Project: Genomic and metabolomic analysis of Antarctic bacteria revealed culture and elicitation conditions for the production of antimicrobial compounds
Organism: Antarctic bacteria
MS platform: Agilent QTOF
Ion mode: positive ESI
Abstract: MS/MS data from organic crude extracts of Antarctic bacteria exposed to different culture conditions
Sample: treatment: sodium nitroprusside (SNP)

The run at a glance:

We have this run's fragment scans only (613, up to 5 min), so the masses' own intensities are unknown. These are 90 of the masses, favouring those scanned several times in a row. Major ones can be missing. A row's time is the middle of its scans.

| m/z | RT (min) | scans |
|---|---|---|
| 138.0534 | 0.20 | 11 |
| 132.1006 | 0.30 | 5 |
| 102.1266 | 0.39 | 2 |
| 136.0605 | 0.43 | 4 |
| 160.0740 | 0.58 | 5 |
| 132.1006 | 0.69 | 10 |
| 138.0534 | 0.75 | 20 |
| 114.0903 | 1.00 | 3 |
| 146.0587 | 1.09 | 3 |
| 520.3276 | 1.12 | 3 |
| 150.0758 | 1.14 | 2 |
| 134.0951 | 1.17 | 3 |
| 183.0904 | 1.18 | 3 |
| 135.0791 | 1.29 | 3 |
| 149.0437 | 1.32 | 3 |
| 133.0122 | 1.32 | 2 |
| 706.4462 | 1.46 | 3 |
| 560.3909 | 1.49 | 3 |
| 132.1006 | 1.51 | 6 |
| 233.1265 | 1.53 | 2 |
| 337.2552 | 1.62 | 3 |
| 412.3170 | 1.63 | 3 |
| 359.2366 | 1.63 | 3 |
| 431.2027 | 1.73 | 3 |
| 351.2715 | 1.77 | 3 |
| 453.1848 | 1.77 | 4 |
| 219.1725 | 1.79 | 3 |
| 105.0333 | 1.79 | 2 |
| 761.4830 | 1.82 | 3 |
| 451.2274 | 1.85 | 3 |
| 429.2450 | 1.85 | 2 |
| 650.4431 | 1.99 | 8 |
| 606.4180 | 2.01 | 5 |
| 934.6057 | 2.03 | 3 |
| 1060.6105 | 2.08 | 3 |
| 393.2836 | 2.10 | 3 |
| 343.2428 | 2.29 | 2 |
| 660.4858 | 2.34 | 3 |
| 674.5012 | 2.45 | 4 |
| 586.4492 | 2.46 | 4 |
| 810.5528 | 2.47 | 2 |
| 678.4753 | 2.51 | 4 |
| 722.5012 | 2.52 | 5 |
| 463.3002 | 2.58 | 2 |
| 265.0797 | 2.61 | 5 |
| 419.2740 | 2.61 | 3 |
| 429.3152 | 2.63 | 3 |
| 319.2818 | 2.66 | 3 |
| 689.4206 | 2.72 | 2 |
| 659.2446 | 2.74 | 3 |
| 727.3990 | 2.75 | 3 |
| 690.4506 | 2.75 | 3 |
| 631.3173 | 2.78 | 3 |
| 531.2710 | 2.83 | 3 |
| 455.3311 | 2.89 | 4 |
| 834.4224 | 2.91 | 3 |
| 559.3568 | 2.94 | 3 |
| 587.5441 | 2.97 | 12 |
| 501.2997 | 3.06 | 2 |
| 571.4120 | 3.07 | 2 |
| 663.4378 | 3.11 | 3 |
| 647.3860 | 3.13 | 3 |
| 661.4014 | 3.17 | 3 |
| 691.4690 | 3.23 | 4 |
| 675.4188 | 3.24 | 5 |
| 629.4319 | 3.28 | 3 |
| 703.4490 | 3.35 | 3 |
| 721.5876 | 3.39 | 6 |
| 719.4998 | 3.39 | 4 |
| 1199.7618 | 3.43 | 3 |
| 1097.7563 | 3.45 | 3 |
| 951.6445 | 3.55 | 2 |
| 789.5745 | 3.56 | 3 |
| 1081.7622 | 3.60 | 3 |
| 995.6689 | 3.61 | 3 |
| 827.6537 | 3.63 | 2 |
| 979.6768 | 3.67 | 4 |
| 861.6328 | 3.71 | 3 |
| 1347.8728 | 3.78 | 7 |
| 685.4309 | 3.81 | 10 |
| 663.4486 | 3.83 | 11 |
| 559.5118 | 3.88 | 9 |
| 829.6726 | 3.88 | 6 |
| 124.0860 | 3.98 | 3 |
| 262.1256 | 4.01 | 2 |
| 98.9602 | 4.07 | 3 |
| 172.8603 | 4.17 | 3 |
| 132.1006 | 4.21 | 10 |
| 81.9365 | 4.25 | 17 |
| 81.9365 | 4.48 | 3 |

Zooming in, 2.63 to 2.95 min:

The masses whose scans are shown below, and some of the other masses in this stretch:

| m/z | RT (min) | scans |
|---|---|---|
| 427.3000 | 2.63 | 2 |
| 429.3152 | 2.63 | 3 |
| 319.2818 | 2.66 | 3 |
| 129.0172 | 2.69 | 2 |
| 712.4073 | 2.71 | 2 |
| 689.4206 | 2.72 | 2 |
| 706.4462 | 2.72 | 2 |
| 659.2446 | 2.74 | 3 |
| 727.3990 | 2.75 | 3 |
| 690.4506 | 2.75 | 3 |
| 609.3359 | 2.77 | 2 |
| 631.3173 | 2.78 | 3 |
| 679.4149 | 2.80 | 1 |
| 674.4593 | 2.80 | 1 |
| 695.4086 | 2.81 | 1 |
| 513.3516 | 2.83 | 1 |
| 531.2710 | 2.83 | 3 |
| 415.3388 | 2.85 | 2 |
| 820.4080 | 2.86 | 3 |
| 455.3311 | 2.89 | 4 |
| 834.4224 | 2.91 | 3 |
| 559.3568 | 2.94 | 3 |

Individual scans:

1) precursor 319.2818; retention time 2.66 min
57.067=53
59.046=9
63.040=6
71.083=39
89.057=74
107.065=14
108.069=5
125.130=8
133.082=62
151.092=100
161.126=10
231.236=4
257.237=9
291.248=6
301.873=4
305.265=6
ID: The ion is C18H39O4+. This scan alone may not settle the call. Much of the strong signal is not assigned to this ion.

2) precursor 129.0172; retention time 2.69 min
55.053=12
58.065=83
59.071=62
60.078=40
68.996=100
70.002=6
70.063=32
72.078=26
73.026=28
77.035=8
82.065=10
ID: The ion is C5H5O4+. This scan alone may not settle the call. Much of the strong signal is not assigned to this ion.

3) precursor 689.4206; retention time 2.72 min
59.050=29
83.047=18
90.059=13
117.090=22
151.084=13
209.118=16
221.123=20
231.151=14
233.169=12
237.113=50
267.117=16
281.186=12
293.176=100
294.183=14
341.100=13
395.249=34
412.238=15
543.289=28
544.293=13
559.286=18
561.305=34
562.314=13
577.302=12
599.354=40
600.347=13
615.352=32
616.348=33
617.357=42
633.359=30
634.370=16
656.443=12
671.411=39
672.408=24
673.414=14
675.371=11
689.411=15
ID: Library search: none. No formula scored well. Losses from the precursor: H2O to 671.411, C4H8 to 633.359. Fragments with one fitting formula: 59.050 C3H7O+.

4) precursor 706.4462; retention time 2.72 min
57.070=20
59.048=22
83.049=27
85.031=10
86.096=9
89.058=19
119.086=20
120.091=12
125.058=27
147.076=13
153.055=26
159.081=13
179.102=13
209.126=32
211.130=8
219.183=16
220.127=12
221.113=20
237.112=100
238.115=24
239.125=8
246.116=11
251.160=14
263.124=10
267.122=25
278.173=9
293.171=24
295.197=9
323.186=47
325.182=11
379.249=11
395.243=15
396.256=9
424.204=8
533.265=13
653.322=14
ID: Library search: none. No formula scored well. Fragments with one fitting formula: 119.086 C9H11+, 89.058 C4H9O2+, 86.096 C5H12N+, 59.048 C3H7O+, 57.070 C4H9+. Possible markers: 89.058 (polyethylene glycol unit).

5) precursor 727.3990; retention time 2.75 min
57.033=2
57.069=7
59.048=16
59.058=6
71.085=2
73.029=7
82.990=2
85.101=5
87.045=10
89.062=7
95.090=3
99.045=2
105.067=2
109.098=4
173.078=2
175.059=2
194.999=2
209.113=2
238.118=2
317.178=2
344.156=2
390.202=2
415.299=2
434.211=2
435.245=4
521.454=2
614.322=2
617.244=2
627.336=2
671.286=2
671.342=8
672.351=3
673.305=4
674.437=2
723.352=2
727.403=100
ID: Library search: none. No formula scored well. Losses from the precursor: C4H8 to 671.342. Fragments with one fitting formula: 99.045 C5H7O2+, 87.045 C4H7O2+, 85.101 C6H13+, 73.029 C3H5O2+, 71.085 C5H11+, 59.048 C3H7O+, 57.069 C4H9+, 57.033 C3H5O+.

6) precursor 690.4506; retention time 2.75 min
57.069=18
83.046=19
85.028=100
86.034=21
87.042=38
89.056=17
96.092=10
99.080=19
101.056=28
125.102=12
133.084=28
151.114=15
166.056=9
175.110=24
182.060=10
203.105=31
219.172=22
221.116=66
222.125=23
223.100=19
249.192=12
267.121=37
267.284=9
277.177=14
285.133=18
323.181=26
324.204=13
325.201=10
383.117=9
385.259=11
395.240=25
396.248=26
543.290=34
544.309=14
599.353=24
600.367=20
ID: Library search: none. No formula scored well. Fragments with one fitting formula: 87.042 C4H7O2+, 57.069 C4H9+.

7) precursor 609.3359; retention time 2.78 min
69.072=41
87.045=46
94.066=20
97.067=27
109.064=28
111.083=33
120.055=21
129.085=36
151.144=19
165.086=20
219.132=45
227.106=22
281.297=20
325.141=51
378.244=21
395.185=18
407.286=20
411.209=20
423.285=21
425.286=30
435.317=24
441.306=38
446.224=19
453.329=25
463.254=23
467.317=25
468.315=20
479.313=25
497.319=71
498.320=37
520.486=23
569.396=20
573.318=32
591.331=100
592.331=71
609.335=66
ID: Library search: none. No formula scored well. Losses from the precursor: 2 H2O to 573.318, C2H8NO4P to 468.315. Fragments with one fitting formula: 94.066 C6H8N+, 87.045 C4H7O2+.

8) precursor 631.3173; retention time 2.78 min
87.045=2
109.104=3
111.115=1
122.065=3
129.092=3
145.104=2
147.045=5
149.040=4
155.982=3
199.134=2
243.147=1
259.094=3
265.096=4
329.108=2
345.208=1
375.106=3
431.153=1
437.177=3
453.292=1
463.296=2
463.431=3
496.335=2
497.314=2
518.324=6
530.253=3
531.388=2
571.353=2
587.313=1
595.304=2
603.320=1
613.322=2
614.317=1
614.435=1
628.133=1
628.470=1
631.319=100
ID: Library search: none. No formula scored well. Losses from the precursor: CO to 603.320. Fragments with one fitting formula: 129.092 C7H13O2+, 87.045 C4H7O2+.

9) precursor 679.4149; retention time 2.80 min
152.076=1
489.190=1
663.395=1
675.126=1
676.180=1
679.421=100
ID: The ion is C39H60NaO8+. This ion alone may not settle the call.

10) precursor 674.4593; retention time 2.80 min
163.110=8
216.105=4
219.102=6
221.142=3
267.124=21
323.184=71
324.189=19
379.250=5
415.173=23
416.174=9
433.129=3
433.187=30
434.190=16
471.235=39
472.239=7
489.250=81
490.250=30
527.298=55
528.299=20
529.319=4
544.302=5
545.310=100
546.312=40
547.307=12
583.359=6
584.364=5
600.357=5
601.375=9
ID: Likely CC(C)(C)c1cc(CCC(=O)OCC(CO)(CO)COC(=O)CCc2cc(C(C)(C)C)c(O)c(C(C)(C)C)c2)cc(C(C)(C)C)c1O (C39H60O8, [M+NH4]+).
Peak assignments:
  163.110: C11H15O+
  219.102: C13H15O3+
  267.124: C14H19O5+
  323.184: C18H27O5+
  433.187: C23H29O8+
  489.250: C27H37O8+ (C12H27N lost)
  545.310: C31H45O8+ (C8H19N lost)
  601.375: C35H53O8+ (C4H11N lost)
Possible structures for C39H60O8 [M+NH4]+ (probability):
  CC(C)(C)c1cc(CCC(=O)OCC(CO)(CO)COC(=O)CCc2cc(C(C)(C)C)c(O)c(C(C)(C)C)c2)cc(C(C)(C)C)c1O, p=73%
  something else, p=27%

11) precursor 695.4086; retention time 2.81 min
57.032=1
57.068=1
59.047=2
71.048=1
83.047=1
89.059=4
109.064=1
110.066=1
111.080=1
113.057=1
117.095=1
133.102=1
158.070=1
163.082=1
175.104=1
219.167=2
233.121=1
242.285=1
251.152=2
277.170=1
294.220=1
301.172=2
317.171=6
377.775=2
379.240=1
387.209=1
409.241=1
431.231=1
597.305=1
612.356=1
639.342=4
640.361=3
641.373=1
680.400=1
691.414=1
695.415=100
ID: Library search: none. No formula scored well. Losses from the precursor: 3 H2O to 641.373, C4H8 to 639.342. Fragments with one fitting formula: 89.059 C4H9O2+, 59.047 C3H7O+, 57.068 C4H9+. Possible markers: 89.059 (polyethylene glycol unit).

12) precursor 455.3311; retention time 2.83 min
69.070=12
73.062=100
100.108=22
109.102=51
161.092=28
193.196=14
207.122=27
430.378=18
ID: Ion formula probably C24H48NaO6+. This scan alone may not settle the call.

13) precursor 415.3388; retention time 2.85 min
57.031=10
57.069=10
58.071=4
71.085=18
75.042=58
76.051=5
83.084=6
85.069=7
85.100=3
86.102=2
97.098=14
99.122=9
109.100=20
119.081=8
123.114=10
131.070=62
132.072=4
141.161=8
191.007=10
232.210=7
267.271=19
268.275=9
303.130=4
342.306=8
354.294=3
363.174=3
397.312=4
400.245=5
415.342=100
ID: The ion is C24H47O5+. This scan alone may not settle the call.

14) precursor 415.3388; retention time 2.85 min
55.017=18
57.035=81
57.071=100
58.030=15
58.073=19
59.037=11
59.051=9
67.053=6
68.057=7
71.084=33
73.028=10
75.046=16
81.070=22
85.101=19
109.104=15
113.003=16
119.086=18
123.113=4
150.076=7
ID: C24H47O5+; most likely C24H46O5 as [M+H]+. No structure assigned. This scan alone may not settle the call.
Peak assignments:
  55.017: C3H3O+
  57.035: C3H5O+
  57.071: C4H9+
  67.053: C5H7+
  71.084: C5H11+
  73.028: C3H5O2+
  81.070: C6H9+
  85.101: C6H13+
  119.086: C9H11+

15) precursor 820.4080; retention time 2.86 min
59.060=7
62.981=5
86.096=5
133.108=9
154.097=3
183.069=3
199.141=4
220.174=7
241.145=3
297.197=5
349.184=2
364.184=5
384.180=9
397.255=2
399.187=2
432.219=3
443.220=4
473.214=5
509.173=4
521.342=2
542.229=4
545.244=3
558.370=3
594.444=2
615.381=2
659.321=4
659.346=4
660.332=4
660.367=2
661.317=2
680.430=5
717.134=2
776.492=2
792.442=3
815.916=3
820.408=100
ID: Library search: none. No formula scored well. Fragments with one fitting formula: 86.096 C5H12N+, 59.060 C2H7N2+. Possible markers: 86.096 (leucine or isoleucine immonium).

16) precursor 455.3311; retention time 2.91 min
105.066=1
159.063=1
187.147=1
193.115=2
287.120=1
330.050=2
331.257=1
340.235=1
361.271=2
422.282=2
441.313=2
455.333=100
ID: Ion formula probably C24H48NaO6+. This scan alone may not settle the call.

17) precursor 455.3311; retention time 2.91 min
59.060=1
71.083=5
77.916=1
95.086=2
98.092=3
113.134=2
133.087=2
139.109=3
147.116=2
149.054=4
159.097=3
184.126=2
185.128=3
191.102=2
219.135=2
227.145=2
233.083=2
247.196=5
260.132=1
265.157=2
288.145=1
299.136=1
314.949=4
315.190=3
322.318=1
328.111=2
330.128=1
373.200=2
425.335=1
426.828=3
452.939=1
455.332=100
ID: Ion formula probably C24H48NaO6+. This scan alone may not settle the call.

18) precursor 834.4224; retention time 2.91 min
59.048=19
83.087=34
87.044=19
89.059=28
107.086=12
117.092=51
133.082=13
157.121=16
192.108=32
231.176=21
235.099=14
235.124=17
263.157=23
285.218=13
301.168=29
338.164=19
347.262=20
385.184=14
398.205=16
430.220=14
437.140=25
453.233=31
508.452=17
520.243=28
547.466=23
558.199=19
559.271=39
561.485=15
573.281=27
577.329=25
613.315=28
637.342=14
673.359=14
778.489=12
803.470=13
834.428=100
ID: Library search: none. No formula scored well. Fragments with one fitting formula: 107.086 C8H11+, 89.059 C4H9O2+, 87.044 C4H7O2+, 59.048 C3H7O+. Possible markers: 89.059 (polyethylene glycol unit).

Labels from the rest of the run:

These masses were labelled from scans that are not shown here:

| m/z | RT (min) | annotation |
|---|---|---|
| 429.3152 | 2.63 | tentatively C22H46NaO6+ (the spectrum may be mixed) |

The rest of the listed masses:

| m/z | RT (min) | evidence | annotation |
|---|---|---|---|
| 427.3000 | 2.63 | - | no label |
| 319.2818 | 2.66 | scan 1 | probably C18H39O4+ (the spectrum may be mixed) |
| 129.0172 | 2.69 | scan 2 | probably C5H5O4+ (the spectrum may be mixed) |
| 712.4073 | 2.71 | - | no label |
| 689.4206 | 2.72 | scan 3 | no label |
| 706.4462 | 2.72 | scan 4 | no label |
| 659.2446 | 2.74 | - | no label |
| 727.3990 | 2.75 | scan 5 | no label |
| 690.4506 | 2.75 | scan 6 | no label |
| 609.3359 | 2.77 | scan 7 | no label |
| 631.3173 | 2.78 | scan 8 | no label |
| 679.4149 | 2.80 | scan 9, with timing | probably [M+Na]+ of the molecule that gives 674.4593 (C39H60O8), usually a lab contaminant |
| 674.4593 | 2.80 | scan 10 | likely CC(C)(C)c1cc(CCC(=O)OCC(CO)(CO)COC(=O)CCc2cc(C(C)(C)C)c(O)c(C(C)(C)C)c2)cc(C(C)(C)C)c1O, C39H60O8 [M+NH4]+, usually a lab contaminant |
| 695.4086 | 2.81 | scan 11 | no label |
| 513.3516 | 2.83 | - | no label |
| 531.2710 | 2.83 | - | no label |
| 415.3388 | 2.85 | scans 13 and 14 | probably C24H46O5 [M+H]+ |
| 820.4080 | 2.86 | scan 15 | no label |
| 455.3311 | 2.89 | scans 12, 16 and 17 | tentatively C24H48NaO6+ |
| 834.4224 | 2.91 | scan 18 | no label |
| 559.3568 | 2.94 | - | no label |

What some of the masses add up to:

- At 2.80 min, 2 masses probably come from one molecule, likely CC(C)(C)c1cc(CCC(=O)OCC(CO)(CO)COC(=O)CCc2cc(C(C)(C)C)c(O)c(C(C)(C)C)c2)cc(C(C)(C)C)c1O (C39H60O8), usually a lab contaminant: 674.4593 [M+NH4]+ and 679.4149 [M+Na]+.